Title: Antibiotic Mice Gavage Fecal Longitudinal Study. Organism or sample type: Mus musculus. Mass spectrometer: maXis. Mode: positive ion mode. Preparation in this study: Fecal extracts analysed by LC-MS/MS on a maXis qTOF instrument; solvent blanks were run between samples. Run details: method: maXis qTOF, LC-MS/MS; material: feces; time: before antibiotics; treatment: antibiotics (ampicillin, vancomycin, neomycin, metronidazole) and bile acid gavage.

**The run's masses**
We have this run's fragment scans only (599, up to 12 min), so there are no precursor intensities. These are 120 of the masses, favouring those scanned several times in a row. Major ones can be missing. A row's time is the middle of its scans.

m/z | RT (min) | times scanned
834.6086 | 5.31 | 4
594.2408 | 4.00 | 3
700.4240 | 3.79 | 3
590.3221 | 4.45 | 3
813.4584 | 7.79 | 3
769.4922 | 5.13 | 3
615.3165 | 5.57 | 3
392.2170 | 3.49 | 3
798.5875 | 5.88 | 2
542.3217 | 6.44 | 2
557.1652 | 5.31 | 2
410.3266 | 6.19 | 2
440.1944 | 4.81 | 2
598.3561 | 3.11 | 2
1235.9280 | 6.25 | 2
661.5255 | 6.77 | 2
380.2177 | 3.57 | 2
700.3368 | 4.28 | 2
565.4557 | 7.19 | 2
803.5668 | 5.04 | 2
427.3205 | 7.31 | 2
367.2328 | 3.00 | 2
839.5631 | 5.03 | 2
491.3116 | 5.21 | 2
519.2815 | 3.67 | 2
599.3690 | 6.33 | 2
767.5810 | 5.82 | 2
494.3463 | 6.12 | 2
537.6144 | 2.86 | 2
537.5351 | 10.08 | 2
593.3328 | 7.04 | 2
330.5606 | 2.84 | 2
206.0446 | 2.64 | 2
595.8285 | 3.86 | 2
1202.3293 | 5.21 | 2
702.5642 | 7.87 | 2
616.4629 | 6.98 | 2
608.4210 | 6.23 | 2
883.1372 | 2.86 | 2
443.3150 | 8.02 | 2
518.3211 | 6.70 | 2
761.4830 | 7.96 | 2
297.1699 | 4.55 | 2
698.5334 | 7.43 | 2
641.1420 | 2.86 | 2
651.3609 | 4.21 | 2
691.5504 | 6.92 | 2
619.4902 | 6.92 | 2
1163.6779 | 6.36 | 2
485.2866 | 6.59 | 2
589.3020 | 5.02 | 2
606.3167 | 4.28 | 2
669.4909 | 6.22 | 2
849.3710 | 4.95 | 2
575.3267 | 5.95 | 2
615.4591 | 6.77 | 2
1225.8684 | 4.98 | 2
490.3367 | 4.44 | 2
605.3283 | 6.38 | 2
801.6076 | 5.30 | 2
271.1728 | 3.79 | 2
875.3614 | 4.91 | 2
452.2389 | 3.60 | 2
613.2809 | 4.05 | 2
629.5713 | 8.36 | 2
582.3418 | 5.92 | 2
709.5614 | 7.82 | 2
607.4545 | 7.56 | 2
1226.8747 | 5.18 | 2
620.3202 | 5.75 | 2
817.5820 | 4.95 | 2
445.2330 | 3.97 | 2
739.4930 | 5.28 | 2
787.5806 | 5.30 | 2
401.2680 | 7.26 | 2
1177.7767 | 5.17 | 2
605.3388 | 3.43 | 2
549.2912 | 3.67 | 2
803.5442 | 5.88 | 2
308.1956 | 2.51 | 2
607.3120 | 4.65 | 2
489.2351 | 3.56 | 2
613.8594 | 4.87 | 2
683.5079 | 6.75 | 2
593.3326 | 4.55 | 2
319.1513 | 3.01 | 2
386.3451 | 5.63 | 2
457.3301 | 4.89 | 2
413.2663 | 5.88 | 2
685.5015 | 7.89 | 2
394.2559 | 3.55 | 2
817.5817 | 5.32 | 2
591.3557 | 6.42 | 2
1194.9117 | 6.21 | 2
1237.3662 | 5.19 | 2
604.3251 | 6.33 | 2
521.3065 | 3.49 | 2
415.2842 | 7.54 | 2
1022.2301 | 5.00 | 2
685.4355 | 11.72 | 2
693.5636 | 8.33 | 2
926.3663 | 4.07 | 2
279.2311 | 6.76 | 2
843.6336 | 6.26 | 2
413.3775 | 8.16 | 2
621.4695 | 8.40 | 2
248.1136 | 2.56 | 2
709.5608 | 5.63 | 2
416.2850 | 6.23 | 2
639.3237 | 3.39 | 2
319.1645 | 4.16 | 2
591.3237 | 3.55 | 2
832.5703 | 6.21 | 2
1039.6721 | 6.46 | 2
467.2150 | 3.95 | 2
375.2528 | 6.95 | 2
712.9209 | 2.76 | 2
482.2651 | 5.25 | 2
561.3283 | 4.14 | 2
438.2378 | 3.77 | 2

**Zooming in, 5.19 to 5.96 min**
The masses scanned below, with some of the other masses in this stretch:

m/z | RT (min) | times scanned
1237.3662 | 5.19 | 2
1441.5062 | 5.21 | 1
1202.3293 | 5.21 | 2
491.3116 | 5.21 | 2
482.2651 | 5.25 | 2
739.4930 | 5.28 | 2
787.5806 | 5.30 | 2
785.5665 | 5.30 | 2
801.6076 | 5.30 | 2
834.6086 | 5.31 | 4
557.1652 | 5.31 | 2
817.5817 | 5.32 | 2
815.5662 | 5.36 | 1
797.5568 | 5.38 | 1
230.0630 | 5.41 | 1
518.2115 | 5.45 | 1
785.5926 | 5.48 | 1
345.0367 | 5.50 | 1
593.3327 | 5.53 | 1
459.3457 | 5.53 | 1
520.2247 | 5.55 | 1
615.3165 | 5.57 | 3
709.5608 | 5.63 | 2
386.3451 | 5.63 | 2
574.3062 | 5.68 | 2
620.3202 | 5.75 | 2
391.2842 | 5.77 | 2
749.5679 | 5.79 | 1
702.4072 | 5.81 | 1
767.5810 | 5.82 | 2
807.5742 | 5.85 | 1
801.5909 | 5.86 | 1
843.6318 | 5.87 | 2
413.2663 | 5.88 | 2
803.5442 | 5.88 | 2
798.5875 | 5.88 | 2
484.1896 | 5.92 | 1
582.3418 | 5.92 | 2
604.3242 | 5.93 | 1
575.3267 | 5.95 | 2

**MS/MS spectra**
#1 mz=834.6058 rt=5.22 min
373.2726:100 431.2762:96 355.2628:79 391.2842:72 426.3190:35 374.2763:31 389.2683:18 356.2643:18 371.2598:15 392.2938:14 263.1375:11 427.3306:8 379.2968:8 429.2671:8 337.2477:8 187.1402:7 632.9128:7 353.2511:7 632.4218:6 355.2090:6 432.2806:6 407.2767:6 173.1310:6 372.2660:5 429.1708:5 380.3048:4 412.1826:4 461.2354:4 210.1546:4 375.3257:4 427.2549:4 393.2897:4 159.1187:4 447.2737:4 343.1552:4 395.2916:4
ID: Composition C48H84NO10+; not identified further. Class: Steroids and steroid derivatives.
Peak formulas, by exact mass:
  353.2511 = C17H37O7+
  355.2090 = C19H31O6+
  355.2628 = C24H35O2+
  373.2726 = C24H37O3+
  375.3257 = C25H43O2+
  379.2968 = C27H39O+
  389.2683 = C24H37O4+
  391.2842 = C24H39O4+
  392.2938 = C27H38NO+
  407.2767 = C24H39O5+
  426.3190 = C24H44NO5+
  427.2549 = C19H39O10+
  429.2671 = C19H41O10+
  431.2762 = C26H39O5+
  461.2354 = C22H37O10+

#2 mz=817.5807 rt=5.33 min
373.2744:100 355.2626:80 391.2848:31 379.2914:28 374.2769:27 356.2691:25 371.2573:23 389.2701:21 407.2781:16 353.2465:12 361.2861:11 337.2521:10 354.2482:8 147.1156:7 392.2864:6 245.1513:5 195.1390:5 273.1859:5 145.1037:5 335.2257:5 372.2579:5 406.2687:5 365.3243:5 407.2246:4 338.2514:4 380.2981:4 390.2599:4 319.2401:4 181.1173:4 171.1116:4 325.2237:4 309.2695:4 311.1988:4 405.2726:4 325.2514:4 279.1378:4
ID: Composition C48H81O10+; not identified further.
Peak formulas, by exact mass:
  147.1156 = C11H15+
  273.1859 = C18H25O2+
  337.2521 = C24H33O+
  353.2465 = C24H33O2+
  355.2626 = C24H35O2+
  356.2691 = C24H36O2+•
  361.2861 = C27H37+
  371.2573 = C24H35O3+
  373.2744 = C24H37O3+
  389.2701 = C24H37O4+
  391.2848 = C24H39O4+
  407.2246 = C19H35O9+
  407.2781 = C24H39O5+

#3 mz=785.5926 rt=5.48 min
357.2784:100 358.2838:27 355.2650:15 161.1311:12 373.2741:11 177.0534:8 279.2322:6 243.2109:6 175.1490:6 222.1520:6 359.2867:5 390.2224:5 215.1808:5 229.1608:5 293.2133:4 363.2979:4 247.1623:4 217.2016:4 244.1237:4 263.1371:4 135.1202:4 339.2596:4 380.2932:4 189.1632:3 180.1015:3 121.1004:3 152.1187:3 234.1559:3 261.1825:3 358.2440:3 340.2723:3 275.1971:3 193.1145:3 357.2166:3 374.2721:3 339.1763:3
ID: Composition C48H81O8+; not identified further.
Peak formulas, by exact mass:
  175.1490 = C13H19+
  177.0534 = C10H9O3+
  243.2109 = C18H27+
  279.2322 = C18H31O2+
  357.2784 = C24H37O2+
  373.2741 = C24H37O3+

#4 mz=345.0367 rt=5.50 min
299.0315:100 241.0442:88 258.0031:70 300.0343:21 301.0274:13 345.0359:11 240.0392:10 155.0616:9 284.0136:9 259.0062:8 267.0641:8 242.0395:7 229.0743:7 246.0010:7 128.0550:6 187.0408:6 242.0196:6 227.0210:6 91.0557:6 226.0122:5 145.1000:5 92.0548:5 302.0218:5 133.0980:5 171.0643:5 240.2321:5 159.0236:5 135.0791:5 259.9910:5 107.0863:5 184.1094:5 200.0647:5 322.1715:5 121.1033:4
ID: Ion C16H13N2O3S2+, likely [M+H]+ of C16H12N2O3S2; structure open.
Structure candidates for C16H12N2O3S2 [M+H]+, most likely first:
  COc1ccc2c(ccc3nc(C4=NC(C(=O)O)CS4)sc32)c1 (in silico): 0.09
  O=C(O)C1CSC(C2=NC3=CC(C=c4cc(O)ccc4=C3)S2)=N1: 0.03
  other: 0.88
Peak formulas, by exact mass:
  229.0743 = C16H9N2+
  241.0442 = C13H9N2OS+
  258.0031 = C13H8NOS2+
  299.0315 = C15H11N2OS2+
  345.0359 = precursor

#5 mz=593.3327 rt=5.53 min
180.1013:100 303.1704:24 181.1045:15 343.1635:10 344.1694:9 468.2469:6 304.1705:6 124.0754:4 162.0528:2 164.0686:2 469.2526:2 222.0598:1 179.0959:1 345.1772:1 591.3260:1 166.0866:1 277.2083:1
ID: [M+H]+ of C33H44N4O6; best candidate, uncertain: Urobilinogen, CCC1=C(C)C(Cc2[nH]c(Cc3[nH]c(CC4NC(=O)C(C)=C4CC)c(C)c3CCC(=O)O)c(CCC(=O)O)c2C)NC1=O. Class: Tetrapyrroles and derivatives.
Structure candidates for C33H44N4O6 [M+H]+, most likely first:
  Urobilinogen, CCC1=C(C)C(Cc2[nH]c(Cc3[nH]c(CC4NC(=O)C(C)=C4CC)c(C)c3CCC(=O)O)c(CCC(=O)O)c2C)NC1=O: 0.65
  CCC1=C(C)C(Cc2[nH]c(Cc3[nH]c(CC4NC(=O)C(CC)=C4C)c(C)c3CCC(=O)O)c(CCC(=O)O)c2C)NC1=O: 0.06
  other: 0.29
Peak formulas, by exact mass:
  124.0754 = C7H10NO+
  180.1013 = C10H14NO2+
  303.1704 = C17H23N2O3+
  304.1705 = C21H22NO+
  343.1635 = C19H23N2O4+
  468.2469 = C26H34N3O5+

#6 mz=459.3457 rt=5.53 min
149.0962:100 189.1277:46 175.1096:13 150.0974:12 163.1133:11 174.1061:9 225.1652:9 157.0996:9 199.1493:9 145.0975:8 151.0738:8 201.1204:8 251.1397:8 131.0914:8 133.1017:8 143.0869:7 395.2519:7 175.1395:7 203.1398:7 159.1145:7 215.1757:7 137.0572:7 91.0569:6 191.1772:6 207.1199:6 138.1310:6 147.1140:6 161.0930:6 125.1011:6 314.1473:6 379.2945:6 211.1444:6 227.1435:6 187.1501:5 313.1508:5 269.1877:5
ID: Ion formula probably C29H47O4+.
Peak formulas, by exact mass:
  133.1017 = C10H13+
  149.0962 = C10H13O+
  189.1277 = C13H17O+
  227.1435 = C16H19O+

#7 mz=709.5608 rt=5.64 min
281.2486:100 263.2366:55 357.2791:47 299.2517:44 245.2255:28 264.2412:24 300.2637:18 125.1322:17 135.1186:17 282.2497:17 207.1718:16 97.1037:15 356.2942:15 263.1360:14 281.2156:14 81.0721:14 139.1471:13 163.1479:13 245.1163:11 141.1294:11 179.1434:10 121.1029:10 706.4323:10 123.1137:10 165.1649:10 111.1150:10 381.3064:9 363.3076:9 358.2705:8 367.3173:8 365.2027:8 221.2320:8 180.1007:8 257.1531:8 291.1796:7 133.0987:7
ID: Low-mass fragments fit 163.1479 C12H19+, 139.1471 C10H19+, 125.1322 C9H17+.

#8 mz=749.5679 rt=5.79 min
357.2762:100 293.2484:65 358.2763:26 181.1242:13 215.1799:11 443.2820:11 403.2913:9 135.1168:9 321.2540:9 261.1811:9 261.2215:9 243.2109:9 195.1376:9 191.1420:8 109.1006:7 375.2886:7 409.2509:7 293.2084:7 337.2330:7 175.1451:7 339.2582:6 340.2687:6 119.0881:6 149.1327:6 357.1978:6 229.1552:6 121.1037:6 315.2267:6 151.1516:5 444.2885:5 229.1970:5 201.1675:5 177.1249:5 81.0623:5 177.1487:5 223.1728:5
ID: Ion formula probably C48H77O6+. Another ion of the same compound would help confirm this.
Peak formulas, by exact mass:
  109.1006 = C8H13+
  135.1168 = C10H15+
  149.1327 = C11H17+
  177.1487 = C9H21O3+
  191.1420 = C13H19O+
  195.1376 = C12H19O2+
  215.1799 = C16H23+
  243.2109 = C18H27+
  261.2215 = C18H29O+
  293.2484 = C19H33O2+
  357.2762 = C24H37O2+
  375.2886 = C24H39O3+
  409.2509 = C30H33O+

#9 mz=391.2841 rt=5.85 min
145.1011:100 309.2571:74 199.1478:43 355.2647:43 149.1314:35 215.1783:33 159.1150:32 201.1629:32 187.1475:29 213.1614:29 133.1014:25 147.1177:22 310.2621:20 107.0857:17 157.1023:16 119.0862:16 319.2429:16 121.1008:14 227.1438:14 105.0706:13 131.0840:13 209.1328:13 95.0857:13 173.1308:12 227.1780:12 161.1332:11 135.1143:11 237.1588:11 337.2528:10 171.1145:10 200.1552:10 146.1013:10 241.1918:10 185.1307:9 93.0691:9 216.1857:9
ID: Neutral formula C24H38O4 ([M+H]+); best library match 12-Ketolithocholic acid, SMILES CC(CCC(=O)O)C1CCC2C3CCC4CC(O)CCC4(C)C3CC(=O)C12C.
Peak formulas, by exact mass:
  93.0691 = C7H9+
  95.0857 = C7H11+
  105.0706 = C8H9+
  107.0857 = C8H11+
  119.0862 = C9H11+
  121.1008 = C9H13+
  133.1014 = C10H13+
  145.1011 = C11H13+
  149.1314 = C11H17+
  161.1332 = C12H17+
  187.1475 = C14H19+
  199.1478 = C15H19+
  201.1629 = C15H21+
  209.1328 = C16H17+
  215.1783 = C16H23+
  227.1780 = C17H23+
  309.2571 = C23H33+
  319.2429 = C24H31+
  337.2528 = C24H33O+
  355.2647 = C24H35O2+

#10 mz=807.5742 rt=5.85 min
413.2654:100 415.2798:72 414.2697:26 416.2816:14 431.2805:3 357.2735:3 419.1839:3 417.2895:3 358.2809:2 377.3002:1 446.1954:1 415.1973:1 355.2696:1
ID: Composition C48H80NaO8+; not identified further. Class: Steroids and steroid derivatives.
Peak formulas, by exact mass:
  415.2798 = C24H40NaO4+

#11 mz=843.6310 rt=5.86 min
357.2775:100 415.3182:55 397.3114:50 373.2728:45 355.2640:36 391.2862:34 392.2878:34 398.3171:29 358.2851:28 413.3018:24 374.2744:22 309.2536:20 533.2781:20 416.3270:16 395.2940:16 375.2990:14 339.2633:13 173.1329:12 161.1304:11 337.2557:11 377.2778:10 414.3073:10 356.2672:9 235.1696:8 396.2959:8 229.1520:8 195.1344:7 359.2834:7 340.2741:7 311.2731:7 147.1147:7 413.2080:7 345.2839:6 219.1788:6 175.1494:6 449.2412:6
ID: Low-mass fragments fit 173.1329 C13H17+.

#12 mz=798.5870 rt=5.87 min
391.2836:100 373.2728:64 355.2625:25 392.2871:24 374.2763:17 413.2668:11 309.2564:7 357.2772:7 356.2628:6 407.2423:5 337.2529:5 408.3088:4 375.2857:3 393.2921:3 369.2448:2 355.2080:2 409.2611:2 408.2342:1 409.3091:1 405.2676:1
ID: [2M+NH4]+ of C24H38O4; best candidate, uncertain: 12-Ketolithocholic acid, CC(CCC(=O)O)C1CCC2C3CCC4CC(O)CCC4(C)C3CC(=O)C12C. Class: Steroids and steroid derivatives. Another ion of the same compound would help confirm this.
Peak formulas, by exact mass:
  309.2564 = C23H33+
  337.2529 = C24H33O+
  355.2625 = C24H35O2+
  357.2772 = C24H37O2+
  373.2728 = C24H37O3+
  391.2836 = C24H39O4+
  407.2423 = C23H35O6+
  413.2668 = C26H37O4+

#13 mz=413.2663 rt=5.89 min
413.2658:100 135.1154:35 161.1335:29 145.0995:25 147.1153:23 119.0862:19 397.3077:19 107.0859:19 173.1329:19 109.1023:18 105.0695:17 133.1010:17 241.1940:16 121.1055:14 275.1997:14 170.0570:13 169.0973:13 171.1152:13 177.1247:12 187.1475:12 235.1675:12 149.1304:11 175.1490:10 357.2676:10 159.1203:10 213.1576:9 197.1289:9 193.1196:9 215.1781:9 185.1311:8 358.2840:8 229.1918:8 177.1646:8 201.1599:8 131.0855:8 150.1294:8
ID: Composition C24H38NaO4+; not identified further. Class: Steroids and steroid derivatives. Another ion of the same compound would help confirm this.
Peak formulas, by exact mass:
  105.0695 = C8H9+
  107.0859 = C8H11+
  119.0862 = C9H11+
  131.0855 = C10H11+
  133.1010 = C10H13+
  170.0570 = C8H10O4+•
  173.1329 = C13H17+
  175.1490 = C13H19+
  177.1247 = C10H18NaO+
  177.1646 = C13H21+
  185.1311 = C14H17+
  187.1475 = C14H19+
  193.1196 = C10H18NaO2+
  241.1940 = C18H25+
  275.1997 = C18H27O2+
  413.2658 = precursor

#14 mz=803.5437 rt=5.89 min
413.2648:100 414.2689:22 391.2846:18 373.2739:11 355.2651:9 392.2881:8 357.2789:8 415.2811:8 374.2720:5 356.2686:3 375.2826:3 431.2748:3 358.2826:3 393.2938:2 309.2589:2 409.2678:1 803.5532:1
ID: Elutes with scan 12, and the two masses fit one molecule, C24H38O4, as [2M+NH4]+ there and [2M+Na]+ here. That would make the ion C48H76NaO8+.
Peak formulas, by exact mass:
  357.2789 = C24H37O2+
  373.2739 = C24H37O3+
  391.2846 = C24H39O4+
  413.2648 = C24H38NaO4+

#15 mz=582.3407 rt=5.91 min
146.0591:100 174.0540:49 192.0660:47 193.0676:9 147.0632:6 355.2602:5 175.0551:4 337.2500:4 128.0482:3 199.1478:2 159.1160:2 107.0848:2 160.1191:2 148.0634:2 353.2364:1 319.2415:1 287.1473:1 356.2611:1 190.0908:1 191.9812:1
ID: Ion C34H48NO7+, likely [M+H]+ of C34H47NO7; structure open. Class: Steroids and steroid derivatives.
Structure candidates for C34H47NO7 [M+H]+, most likely first:
  CC(CCC(=O)O)C1CCC2C3C(O)CC4CC(OC(=O)CC5C(=O)Nc6ccccc65)CCC4(C)C3CC(O)C12C (in silico): 0.17
  other: 0.83
Peak formulas, by exact mass:
  146.0591 = C9H8NO+
  174.0540 = C10H8NO2+
  192.0660 = C10H10NO3+

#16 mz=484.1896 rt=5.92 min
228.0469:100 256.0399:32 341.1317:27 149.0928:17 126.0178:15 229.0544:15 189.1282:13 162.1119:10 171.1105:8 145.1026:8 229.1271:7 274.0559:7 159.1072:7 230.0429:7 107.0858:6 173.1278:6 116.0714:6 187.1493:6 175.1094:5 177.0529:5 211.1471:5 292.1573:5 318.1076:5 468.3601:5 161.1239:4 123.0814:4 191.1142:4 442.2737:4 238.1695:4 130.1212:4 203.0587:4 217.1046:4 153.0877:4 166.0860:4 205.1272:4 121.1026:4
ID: Low-mass fragments fit 126.0178 C5H4NO3+, 116.0714 C5H10NO2+, 107.0858 C8H11+.

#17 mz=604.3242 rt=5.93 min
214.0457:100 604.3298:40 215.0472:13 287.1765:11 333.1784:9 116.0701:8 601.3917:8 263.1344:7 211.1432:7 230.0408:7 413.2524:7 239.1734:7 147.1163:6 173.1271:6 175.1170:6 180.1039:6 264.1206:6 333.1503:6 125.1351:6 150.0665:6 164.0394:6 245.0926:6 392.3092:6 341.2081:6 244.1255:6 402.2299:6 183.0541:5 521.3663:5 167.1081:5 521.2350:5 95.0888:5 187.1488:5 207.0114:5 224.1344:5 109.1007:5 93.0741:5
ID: Appears at about the same time as scan 15, and together they fit one molecule, C34H47NO7, as [M+H]+ there and [M+Na]+ here. So this ion is probably C34H47NNaO7+.
Peak formulas, by exact mass:
  109.1007 = C8H13+
  116.0701 = C5H10NO2+
  147.1163 = C11H15+
  187.1488 = C14H19+
  230.0408 = C10H9NNaO4+
  245.0926 = C16H14NaO+
  264.1206 = C12H19NNaO4+
  341.2081 = C20H30NaO3+
  604.3298 = precursor

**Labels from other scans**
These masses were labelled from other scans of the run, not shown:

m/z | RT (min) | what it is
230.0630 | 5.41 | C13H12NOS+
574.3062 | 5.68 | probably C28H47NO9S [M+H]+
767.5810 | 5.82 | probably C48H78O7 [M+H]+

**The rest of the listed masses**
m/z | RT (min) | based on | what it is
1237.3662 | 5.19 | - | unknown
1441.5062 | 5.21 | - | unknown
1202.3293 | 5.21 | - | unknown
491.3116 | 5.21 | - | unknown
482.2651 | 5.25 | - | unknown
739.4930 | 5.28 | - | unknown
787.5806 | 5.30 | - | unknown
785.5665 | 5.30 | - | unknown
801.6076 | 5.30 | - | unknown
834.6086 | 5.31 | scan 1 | C48H84NO10+
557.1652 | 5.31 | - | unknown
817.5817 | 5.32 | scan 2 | C48H81O10+
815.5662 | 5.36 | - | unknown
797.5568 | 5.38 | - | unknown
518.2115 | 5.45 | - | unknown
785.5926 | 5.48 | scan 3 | C48H81O8+
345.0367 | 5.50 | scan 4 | probably C16H12N2O3S2 [M+H]+
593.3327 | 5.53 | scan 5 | tentatively Urobilinogen, C33H44N4O6 [M+H]+
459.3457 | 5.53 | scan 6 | tentatively C29H47O4+
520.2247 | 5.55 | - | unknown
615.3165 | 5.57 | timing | probably [M+Na]+ of the molecule that gives 593.3327 (tentatively Urobilinogen)
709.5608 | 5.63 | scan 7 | unknown
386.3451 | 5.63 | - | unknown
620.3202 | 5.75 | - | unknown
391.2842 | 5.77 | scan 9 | putatively 12-Ketolithocholic acid, C24H38O4 [M+H]+
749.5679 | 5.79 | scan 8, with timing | probably [M+H-H2O]+ of the molecule that gives 767.5810 (C48H78O7)
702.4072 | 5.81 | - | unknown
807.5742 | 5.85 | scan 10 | C48H80NaO8+
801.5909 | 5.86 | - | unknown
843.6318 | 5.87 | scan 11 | unknown
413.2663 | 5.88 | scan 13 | probably C24H38NaO4+
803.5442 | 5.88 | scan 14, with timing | probably [2M+Na]+ of the molecule that gives 798.5875 (tentatively 12-Ketolithocholic acid)
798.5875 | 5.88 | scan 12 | tentatively 12-Ketolithocholic acid, C24H38O4 [2M+NH4]+
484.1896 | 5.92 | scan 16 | unknown
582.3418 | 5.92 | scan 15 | probably C34H47NO7 [M+H]+
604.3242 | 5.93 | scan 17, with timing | probably [M+Na]+ of the molecule that gives 582.3418 (C34H47NO7)
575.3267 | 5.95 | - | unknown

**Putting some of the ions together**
- At 5.53 min, 2 masses probably come from one molecule, tentatively Urobilinogen (C33H44N4O6): 593.3327 [M+H]+ and 615.3165 [M+Na]+.
- At 5.82 min, 2 masses probably come from one molecule, C48H78O7: 767.5810 [M+H]+ and 749.5679 [M+H-H2O]+.
- At 5.88 min, 2 masses probably come from one molecule, tentatively 12-Ketolithocholic acid (C24H38O4): 798.5875 [2M+NH4]+ and 803.5442 [2M+Na]+.
- At 5.92 min, 2 masses probably come from one molecule, C34H47NO7: 582.3418 [M+H]+ and 604.3242 [M+Na]+.